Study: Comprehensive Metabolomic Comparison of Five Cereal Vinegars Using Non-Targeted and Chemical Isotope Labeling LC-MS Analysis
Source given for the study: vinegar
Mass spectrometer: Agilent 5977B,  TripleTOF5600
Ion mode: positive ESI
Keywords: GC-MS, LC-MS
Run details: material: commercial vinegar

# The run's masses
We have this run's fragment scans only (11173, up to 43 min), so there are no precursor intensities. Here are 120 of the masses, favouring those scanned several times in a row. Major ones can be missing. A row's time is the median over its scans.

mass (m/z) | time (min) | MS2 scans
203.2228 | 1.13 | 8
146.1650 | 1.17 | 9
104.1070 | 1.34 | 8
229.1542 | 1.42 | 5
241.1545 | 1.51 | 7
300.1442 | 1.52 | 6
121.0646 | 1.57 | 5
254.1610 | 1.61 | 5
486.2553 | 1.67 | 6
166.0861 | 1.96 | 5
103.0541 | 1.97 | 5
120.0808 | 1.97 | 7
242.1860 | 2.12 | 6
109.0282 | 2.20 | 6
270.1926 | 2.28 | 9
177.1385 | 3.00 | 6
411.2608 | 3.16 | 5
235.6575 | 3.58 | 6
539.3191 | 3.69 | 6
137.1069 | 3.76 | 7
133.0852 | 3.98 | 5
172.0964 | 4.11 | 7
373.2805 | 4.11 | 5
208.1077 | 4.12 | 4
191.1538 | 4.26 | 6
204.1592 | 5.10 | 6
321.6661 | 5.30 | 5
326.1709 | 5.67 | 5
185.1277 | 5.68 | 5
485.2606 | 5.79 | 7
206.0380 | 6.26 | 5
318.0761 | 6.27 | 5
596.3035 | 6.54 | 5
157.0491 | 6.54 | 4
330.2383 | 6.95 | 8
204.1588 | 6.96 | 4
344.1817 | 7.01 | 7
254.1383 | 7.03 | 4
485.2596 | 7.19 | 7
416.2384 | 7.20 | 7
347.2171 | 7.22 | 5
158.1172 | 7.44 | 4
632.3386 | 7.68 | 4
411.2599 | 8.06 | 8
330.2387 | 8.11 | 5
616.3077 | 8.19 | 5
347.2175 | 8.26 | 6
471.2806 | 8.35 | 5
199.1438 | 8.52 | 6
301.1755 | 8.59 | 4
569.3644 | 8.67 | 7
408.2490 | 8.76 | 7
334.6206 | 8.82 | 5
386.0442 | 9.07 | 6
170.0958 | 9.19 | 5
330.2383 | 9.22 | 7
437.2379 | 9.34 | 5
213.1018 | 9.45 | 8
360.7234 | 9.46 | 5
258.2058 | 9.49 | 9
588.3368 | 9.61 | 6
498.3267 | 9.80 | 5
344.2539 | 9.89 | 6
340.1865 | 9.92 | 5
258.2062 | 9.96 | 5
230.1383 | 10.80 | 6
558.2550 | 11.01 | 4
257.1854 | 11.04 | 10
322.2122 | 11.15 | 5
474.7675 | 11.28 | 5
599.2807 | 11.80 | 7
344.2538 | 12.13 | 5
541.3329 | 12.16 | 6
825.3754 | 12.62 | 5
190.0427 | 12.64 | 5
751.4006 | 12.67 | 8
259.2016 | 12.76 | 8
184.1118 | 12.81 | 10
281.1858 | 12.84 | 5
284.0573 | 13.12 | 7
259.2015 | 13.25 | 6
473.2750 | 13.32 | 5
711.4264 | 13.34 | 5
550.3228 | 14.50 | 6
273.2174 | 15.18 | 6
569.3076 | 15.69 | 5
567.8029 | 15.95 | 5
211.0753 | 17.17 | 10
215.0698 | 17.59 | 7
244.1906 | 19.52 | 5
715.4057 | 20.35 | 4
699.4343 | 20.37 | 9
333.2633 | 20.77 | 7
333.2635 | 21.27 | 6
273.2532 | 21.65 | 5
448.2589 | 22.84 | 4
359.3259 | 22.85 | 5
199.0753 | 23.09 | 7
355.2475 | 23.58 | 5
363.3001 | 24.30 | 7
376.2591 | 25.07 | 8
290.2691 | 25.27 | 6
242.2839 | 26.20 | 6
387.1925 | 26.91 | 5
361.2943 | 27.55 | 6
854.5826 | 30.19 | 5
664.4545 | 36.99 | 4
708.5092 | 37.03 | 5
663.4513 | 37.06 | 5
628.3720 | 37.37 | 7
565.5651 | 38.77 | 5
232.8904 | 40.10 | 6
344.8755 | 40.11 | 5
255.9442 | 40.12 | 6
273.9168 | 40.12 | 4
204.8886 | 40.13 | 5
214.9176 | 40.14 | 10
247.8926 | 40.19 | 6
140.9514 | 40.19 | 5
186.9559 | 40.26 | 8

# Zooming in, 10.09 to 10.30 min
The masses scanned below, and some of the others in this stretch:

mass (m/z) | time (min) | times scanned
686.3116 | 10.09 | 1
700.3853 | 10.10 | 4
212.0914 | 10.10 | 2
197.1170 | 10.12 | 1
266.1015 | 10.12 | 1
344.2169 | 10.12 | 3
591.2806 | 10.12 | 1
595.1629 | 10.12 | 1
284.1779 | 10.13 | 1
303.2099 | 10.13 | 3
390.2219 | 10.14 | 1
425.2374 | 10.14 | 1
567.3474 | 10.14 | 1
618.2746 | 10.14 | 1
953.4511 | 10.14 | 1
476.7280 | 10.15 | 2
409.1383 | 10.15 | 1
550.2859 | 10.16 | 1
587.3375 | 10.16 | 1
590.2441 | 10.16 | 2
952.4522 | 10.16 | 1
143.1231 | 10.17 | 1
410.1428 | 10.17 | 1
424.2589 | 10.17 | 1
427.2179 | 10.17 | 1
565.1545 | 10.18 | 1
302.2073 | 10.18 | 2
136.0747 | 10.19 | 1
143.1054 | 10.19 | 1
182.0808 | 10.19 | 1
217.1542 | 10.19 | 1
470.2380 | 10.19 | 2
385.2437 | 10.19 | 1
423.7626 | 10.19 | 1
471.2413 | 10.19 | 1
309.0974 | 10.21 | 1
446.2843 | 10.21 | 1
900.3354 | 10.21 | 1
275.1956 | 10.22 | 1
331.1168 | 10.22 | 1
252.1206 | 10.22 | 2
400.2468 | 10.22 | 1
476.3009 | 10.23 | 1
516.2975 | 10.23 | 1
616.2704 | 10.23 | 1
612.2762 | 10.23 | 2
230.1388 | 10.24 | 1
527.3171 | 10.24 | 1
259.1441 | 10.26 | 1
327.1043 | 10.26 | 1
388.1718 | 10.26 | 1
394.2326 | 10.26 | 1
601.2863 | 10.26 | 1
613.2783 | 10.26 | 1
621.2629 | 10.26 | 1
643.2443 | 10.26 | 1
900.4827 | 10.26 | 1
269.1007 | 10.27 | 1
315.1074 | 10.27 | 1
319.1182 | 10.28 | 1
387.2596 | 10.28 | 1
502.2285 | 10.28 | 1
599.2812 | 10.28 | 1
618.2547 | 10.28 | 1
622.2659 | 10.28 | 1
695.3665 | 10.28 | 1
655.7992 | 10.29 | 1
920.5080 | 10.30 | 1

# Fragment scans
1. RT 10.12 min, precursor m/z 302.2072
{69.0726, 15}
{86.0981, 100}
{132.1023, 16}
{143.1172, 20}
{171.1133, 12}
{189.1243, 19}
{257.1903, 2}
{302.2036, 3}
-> Ion formula probably C14H28N3O4+. This spectrum alone may not be enough to confirm it. Some main peaks are unassigned, so the spectrum may be mixed.

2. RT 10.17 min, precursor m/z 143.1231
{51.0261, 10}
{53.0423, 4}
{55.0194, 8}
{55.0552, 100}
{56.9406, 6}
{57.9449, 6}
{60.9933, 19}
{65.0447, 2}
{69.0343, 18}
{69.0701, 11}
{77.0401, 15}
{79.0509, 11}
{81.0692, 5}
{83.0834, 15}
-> No confident formula. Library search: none.

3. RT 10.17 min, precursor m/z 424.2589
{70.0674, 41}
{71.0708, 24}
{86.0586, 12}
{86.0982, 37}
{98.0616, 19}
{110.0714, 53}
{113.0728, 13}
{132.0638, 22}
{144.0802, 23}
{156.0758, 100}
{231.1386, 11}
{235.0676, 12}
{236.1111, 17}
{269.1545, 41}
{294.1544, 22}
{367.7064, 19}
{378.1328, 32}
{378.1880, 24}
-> No confident formula. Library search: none.

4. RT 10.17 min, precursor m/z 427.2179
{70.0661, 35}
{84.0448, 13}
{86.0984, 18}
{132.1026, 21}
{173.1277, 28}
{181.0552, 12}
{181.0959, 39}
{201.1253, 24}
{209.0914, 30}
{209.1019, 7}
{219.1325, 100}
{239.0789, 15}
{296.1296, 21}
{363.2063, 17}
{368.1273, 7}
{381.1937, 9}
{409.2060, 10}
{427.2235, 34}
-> Likely formula C19H30N4O7 ([M+H]+, ion C19H31N4O7+).
Candidates for C19H30N4O7 [M+H]+, with the chance of each: CC(C)CC(NC(=O)C(CO)NC(=O)C1CCCN1C(=O)C1CCC(=O)N1)C(=O)O (in silico): 11%; CC(C)CC(NC(=O)C1CCCN1C(=O)C1CCC(=O)N1)C(=O)NC(CO)C(=O)O (in silico): 3%; something else: 86%
Peaks: 427.2235: C19H31N4O7+ (precursor); 409.2060: C19H29N4O6+; 296.1296: C18H18NO3+; 239.0789: C9H11N4O4+; 209.1019: C8H17O6+; 209.0914: C10H13N2O3+; 201.1253: C12H15N3+•; 173.1277: C8H17N2O2+; 132.1026: C6H14NO2+; 84.0448: C4H6NO+; 70.0661: C4H8N+

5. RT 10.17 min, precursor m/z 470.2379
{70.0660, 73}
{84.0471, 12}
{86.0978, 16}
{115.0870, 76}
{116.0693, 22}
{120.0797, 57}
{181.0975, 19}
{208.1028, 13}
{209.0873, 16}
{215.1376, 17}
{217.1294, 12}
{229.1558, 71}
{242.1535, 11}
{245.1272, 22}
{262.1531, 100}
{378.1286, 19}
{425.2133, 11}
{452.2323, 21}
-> Low-mass fragments fit 115.0870 C5H11N2O+, 70.0660 C4H8N+. No confident formula. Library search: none.

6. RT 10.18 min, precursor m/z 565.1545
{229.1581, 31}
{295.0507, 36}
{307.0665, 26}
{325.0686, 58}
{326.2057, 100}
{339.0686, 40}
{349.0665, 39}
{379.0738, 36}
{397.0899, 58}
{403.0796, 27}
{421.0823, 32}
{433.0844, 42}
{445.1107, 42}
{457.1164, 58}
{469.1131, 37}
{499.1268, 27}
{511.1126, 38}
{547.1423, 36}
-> Likely Isoschaftoside, O=c1cc(-c2ccc(O)cc2)oc2c(C3OC(CO)C(O)C(O)C3O)c(O)c(C3OCC(O)C(O)C3O)c(O)c12 or a close isomer (C26H28O14, [M+H]+).
Candidates for C26H28O14 [M+H]+, with the chance of each: Isoschaftoside, O=c1cc(-c2ccc(O)cc2)oc2c(C3OC(CO)C(O)C(O)C3O)c(O)c(C3OCC(O)C(O)C3O)c(O)c12: 20%; Schaftoside, O=c1cc(-c2ccc(O)cc2)oc2c(C3OCC(O)C(O)C3O)c(O)c(C3OC(CO)C(O)C(O)C3O)c(O)c12: 15%; Apigenin 6-C-glucoside 8-C-arabinoside, O=c1cc(-c2ccc(O)cc2)oc2c(C3OC(CO)C(O)C3O)c(O)c(C3OC(CO)C(O)C(O)C3O)c(O)c12: 4%; O=c1c(C2OCC(O)C(O)C2O)c(-c2ccc(O)cc2)oc2cc(O)c(C3OC(CO)C(O)C(O)C3O)c(O)c12: 4%; O=c1c(C2OCC(O)C(O)C2O)c(-c2ccc(O)cc2)oc2c(C3OC(CO)C(O)C(O)C3O)c(O)cc(O)c12: 4%; something else: 53%
Peaks: 547.1423: C26H27O13+; 511.1126: C22H23O14+; 499.1268: C25H23O11+; 469.1131: C24H21O10+; 457.1164: C23H21O10+; 445.1107: C22H21O10+; 403.0796: C23H15O7+; 397.0899: C21H17O8+; 307.0665: C11H15O10+; 229.1581: C16H21O+

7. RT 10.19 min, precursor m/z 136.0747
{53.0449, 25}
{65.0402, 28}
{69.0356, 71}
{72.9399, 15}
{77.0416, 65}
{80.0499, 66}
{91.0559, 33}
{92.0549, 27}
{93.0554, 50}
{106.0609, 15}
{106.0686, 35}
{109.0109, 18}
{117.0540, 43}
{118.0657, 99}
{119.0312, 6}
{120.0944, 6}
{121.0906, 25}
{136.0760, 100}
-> The ion is C8H10NO+. Possibly formed in the source. Some main peaks are unassigned, so the spectrum may be mixed.

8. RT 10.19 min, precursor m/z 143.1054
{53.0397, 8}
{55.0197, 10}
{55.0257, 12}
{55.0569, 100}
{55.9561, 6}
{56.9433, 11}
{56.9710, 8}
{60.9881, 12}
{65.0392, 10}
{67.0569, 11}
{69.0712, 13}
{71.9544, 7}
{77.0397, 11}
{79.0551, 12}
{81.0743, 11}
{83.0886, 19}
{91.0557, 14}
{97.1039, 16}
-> Likely formula C8H14O2 ([M+H]+, ion C8H15O2+). Some main peaks are unassigned, so the spectrum may be mixed.

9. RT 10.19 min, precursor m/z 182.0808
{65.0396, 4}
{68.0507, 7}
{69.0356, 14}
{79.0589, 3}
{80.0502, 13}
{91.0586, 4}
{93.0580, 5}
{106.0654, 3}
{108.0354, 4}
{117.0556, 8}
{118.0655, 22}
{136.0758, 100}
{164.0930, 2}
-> Likely formula C9H11NO3 ([M+H]+, ion C9H12NO3+).
Candidates for C9H11NO3 [M+H]+, with the chance of each: 4-(2-Formyl-1H-pyrrol-1-yl)butanoic acid, O=Cc1cccn1CCCC(=O)O: 8%; 4-(3-formylpyrrol-1-yl)butanoic acid, O=Cc1ccn(CCCC(=O)O)c1: 3%; something else: 89%
Peaks: 136.0758: C8H10NO+; 118.0655: C8H8N+; 117.0556: C5H9O3+; 80.0502: C5H6N+; 68.0507: C4H6N+

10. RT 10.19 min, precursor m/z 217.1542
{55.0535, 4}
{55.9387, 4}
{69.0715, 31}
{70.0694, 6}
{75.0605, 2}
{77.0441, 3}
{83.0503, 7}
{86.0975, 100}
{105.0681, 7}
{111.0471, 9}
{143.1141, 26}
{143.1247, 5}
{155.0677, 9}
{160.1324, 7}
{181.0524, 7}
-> Ion formula probably C10H21N2O3+. This spectrum alone may not be enough to confirm it.
Peaks: 160.1324: C8H18NO2+; 86.0975: C5H12N+; 83.0503: C5H7O+

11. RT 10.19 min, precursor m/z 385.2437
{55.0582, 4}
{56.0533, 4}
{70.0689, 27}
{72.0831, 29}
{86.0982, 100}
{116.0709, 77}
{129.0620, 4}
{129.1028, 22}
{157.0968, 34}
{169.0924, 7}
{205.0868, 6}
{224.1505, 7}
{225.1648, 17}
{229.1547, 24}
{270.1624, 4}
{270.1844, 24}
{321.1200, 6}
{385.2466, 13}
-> Likely formula C18H32N4O5 ([M+H]+, ion C18H33N4O5+).
Peaks: 385.2466: C18H33N4O5+ (precursor); 229.1547: C11H21N2O3+; 224.1505: C9H22NO5+; 205.0868: C12H13O3+; 157.0968: C7H13N2O2+; 129.1028: C6H13N2O+; 116.0709: C5H10NO2+

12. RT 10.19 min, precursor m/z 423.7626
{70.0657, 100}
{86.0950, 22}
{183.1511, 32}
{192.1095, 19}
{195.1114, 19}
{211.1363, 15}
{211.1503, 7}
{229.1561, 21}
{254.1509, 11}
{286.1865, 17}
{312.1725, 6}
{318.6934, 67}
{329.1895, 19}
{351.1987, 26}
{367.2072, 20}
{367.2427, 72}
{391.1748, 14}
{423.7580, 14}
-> Low-mass fragments fit 70.0657 C4H8N+. No confident formula. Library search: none.

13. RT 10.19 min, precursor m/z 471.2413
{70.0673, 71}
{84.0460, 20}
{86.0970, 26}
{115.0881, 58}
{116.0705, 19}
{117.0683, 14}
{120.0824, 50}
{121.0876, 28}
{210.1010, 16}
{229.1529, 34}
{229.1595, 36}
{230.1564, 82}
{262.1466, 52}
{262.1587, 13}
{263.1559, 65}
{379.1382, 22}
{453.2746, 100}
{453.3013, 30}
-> Low-mass fragments fit 116.0705 C5H10NO2+, 86.0970 C5H12N+. No confident formula. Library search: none.

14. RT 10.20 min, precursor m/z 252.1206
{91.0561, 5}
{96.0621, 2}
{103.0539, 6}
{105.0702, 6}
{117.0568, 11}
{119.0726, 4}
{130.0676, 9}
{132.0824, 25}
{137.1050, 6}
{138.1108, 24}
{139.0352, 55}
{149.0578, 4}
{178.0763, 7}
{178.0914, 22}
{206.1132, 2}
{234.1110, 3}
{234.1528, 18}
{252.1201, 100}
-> The ion is C11H19NNaO4+. Another ion of the same compound would help confirm this.

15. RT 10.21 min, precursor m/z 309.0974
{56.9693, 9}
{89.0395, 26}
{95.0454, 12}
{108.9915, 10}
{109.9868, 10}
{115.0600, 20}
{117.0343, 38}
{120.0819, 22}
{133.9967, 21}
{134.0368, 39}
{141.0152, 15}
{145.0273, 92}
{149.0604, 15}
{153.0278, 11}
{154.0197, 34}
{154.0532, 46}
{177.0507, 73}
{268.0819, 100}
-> Low-mass fragments fit 120.0819 C8H10N+, 89.0395 C7H5+. No confident formula. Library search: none.

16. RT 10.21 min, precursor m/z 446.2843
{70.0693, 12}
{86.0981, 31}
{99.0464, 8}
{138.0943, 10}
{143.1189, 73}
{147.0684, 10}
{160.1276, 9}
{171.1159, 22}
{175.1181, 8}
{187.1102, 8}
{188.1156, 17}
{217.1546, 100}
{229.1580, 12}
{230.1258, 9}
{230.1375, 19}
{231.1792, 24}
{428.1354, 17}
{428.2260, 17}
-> Low-mass fragments fit 143.1189 C7H15N2O+. No confident formula. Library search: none.

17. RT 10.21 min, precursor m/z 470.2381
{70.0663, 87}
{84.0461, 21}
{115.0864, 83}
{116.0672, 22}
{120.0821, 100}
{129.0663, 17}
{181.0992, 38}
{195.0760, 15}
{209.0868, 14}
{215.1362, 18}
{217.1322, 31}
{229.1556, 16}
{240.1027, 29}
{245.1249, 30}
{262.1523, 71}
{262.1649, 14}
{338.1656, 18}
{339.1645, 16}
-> Low-mass fragments fit 120.0821 C8H10N+, 115.0864 C5H11N2O+, 70.0663 C4H8N+. No confident formula. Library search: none.

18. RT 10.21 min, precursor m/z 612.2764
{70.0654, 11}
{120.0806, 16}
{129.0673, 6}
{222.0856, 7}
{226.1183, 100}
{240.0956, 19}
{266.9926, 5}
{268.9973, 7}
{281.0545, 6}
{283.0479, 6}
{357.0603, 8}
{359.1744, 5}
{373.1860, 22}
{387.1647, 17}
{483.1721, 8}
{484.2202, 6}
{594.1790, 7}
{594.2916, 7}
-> Ion formula probably C29H38N7O8+.
Peaks: 484.2202: C24H30N5O6+; 226.1183: C10H16N3O3+; 120.0806: C8H10N+; 70.0654: C4H8N+

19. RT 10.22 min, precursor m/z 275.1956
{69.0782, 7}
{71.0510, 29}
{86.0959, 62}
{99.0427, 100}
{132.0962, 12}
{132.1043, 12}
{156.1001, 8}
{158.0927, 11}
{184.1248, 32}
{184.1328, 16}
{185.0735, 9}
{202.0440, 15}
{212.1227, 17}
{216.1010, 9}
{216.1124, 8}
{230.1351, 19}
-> Neutral losses: C3H9NO2 to 184.1328. Low-mass fragments fit 86.0959 C5H12N+. No confident formula. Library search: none.

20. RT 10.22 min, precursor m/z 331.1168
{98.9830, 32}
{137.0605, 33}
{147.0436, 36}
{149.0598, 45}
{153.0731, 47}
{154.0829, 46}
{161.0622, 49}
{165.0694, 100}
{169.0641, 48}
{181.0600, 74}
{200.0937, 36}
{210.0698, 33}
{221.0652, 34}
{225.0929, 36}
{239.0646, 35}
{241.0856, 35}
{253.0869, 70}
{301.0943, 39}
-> Neutral losses: C6H10O5 to 169.0641. No confident formula. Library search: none.

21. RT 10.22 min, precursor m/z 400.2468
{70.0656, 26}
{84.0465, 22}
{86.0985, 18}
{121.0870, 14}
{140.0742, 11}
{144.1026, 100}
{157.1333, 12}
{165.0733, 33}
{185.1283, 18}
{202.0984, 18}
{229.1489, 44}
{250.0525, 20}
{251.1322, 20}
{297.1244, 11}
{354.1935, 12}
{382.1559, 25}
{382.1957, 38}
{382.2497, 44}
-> Low-mass fragments fit 144.1026 C7H14NO2+, 70.0656 C4H8N+. No confident formula. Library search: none.

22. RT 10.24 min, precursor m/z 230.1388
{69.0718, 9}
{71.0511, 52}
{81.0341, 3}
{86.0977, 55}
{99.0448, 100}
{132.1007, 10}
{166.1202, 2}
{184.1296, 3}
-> Likely formula C11H19NO4 ([M+H]+, ion C11H20NO4+).
Candidates for C11H19NO4 [M+H]+, with the chance of each: 4-methyl-2-(4-oxopentanoylamino)pentanoic acid, CC(=O)CCC(=O)NC(CC(C)C)C(=O)O: 28%; something else: 72%
Peaks: 99.0448: C5H7O2+; 86.0977: C5H12N+

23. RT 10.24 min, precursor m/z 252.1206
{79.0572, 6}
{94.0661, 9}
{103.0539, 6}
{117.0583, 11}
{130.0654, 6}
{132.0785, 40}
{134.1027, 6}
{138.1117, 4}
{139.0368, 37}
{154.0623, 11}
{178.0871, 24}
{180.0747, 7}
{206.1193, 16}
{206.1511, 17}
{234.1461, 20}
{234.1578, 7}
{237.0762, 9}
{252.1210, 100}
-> Comes out with scan 22, and the two masses fit one molecule, C11H19NO4, as [M+H]+ there and [M+Na]+ here. That would make the ion C11H19NNaO4+.
Peaks: 252.1210: C11H19NNaO4+ (precursor); 178.0871: C10H12NO2+; 139.0368: C5H8NaO3+; 132.0785: C7H11NNa+; 130.0654: C9H8N+; 117.0583: C8H7N+•; 103.0539: C8H7+; 94.0661: C6H8N+

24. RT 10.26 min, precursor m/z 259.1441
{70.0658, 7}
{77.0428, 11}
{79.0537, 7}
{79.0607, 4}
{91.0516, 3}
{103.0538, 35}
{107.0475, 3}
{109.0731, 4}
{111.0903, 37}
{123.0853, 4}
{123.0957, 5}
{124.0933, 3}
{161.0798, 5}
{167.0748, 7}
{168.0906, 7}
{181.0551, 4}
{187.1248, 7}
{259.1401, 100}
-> Low-mass fragments fit 103.0538 C8H7+, 70.0658 C4H8N+. No confident formula. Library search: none.

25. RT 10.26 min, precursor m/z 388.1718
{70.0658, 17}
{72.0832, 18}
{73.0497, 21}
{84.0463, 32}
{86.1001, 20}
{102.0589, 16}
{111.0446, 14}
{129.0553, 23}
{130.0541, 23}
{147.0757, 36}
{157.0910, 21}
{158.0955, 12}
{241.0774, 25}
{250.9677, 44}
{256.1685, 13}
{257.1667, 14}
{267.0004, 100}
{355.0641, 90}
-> Low-mass fragments fit 147.0757 C5H11N2O3+, 129.0553 C6H9O3+, 70.0658 C4H8N+. No confident formula. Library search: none.

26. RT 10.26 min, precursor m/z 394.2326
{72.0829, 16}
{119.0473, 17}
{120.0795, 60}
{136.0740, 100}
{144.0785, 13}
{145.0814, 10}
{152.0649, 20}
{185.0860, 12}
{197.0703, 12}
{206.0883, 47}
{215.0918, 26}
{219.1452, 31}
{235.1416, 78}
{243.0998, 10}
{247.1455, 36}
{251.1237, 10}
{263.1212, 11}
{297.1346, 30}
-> Ion formula probably C20H32N3O5+.
Candidates for C20H31N3O5 [M+H]+, with the chance of each: Tyr-Val-Leu, CC(C)CC(NC(=O)C(NC(=O)C(N)Cc1ccc(O)cc1)C(C)C)C(=O)O: 13%; Tyr-Val-Ile, CCC(C)C(NC(=O)C(NC(=O)C(N)Cc1ccc(O)cc1)C(C)C)C(=O)O: 9%; Val-Tyr-Ile, CCC(C)C(NC(=O)C(Cc1ccc(O)cc1)NC(=O)C(N)C(C)C)C(=O)O: 8%; Tyr-Leu-Val, CC(C)CC(NC(=O)C(N)Cc1ccc(O)cc1)C(=O)NC(C(=O)O)C(C)C: 6%; something else: 64%
Peaks: 247.1455: C14H19N2O2+; 215.0918: C10H15O5+; 197.0703: C12H9N2O+; 119.0473: C6H5N3+•

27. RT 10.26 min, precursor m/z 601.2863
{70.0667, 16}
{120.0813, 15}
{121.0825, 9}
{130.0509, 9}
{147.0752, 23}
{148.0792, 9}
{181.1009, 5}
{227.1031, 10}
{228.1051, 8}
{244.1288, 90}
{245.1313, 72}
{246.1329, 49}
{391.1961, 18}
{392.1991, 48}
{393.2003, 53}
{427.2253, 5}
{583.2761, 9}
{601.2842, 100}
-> Ion formula probably C29H39N6O8+. The selected precursor is its M+2 isotope peak.

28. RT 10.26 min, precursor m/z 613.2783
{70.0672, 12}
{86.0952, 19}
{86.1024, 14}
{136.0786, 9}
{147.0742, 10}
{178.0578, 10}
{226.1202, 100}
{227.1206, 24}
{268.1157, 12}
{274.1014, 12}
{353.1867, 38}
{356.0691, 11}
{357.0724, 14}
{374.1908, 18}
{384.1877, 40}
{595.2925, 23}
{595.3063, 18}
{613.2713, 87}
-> No confident formula. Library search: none.

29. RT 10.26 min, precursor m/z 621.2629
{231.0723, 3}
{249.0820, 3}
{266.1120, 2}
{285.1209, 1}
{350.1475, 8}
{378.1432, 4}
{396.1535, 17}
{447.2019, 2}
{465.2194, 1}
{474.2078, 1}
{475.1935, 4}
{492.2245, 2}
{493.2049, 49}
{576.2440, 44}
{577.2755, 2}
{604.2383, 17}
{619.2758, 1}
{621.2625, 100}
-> Likely formula C29H38N6O8 ([M+Na]+, ion C29H38N6NaO8+). Another ion of the same compound would help confirm this.
Peaks: 621.2625: C29H38N6NaO8+ (precursor); 604.2383: C29H35N5NaO8+; 576.2440: C28H35N5NaO7+; 231.0723: C7H11N4O5+

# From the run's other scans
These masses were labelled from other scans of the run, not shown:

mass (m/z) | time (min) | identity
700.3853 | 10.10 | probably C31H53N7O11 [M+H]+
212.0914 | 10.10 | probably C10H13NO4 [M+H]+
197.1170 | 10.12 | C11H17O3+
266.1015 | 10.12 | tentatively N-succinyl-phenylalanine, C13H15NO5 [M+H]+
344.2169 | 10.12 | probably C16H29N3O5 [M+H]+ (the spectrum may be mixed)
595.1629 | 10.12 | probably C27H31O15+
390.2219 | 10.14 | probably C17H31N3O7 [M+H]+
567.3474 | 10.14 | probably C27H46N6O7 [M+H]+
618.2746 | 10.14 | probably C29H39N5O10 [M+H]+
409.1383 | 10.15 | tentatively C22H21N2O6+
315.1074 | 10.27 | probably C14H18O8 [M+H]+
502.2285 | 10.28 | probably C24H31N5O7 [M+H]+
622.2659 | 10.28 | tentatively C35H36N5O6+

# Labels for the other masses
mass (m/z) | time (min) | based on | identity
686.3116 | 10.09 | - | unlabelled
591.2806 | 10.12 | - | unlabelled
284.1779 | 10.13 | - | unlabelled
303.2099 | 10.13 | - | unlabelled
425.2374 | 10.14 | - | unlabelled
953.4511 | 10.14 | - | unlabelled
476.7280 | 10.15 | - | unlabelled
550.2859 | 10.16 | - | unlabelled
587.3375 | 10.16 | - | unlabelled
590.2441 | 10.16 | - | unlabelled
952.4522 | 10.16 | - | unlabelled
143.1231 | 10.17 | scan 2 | unlabelled
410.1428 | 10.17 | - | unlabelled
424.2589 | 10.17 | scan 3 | unlabelled
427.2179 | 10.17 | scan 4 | probably C19H30N4O7 [M+H]+
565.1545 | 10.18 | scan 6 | likely Isoschaftoside or an isomer, C26H28O14 [M+H]+
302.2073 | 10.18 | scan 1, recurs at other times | tentatively C14H28N3O4+ (the spectrum may be mixed) (perhaps background, or a peak's tail)
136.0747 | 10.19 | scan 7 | probably C8H10NO+ (the spectrum may be mixed)
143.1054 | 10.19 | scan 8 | probably C8H14O2 [M+H]+ (the spectrum may be mixed)
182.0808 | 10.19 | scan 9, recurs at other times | probably C9H11NO3 [M+H]+ (perhaps background, or a peak's tail)
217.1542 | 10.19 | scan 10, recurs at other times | tentatively C10H21N2O3+ (perhaps background, or a peak's tail)
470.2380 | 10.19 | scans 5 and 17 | unlabelled
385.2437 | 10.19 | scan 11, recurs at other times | probably C18H32N4O5 [M+H]+ (perhaps background, or a peak's tail)
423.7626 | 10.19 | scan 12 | unlabelled
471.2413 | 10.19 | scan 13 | unlabelled
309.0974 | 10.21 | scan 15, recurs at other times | unlabelled (perhaps background, or a peak's tail)
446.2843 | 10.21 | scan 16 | unlabelled
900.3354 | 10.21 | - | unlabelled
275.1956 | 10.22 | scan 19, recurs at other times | unlabelled (perhaps background, or a peak's tail)
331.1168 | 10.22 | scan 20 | unlabelled
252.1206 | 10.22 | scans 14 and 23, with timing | probably [M+Na]+ of the molecule that gives 230.1388 (C11H19NO4)
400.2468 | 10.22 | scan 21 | unlabelled
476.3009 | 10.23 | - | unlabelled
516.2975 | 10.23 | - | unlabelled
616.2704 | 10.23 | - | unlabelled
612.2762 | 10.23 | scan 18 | tentatively C29H38N7O8+
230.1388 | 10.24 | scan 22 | probably C11H19NO4 [M+H]+
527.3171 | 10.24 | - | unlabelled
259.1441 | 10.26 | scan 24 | unlabelled
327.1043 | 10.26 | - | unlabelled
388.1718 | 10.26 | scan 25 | unlabelled
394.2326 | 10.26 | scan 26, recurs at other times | tentatively C20H32N3O5+ (perhaps background, or a peak's tail)
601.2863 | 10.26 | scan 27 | perhaps an isotope peak of C29H39N6O8+
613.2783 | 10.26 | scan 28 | unlabelled
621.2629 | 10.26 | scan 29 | probably C29H38N6O8 [M+Na]+
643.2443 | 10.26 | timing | probably [M+2Na-H]+ of the molecule that gives 621.2629 (C29H38N6O8)
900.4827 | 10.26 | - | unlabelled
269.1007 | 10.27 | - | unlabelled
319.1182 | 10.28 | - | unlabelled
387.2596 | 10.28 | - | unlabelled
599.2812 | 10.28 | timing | probably [M+H]+ of the molecule that gives 621.2629 (C29H38N6O8)
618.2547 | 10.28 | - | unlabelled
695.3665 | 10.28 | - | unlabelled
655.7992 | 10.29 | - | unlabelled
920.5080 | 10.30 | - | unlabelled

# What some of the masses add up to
- At 10.24 min, 2 masses probably come from one molecule, C11H19NO4: 230.1388 [M+H]+ and 252.1206 [M+Na]+.
- At 10.26 min, 3 masses probably come from one molecule, C29H38N6O8: 621.2629 [M+Na]+, 599.2812 [M+H]+ and 643.2443 [M+2Na-H]+.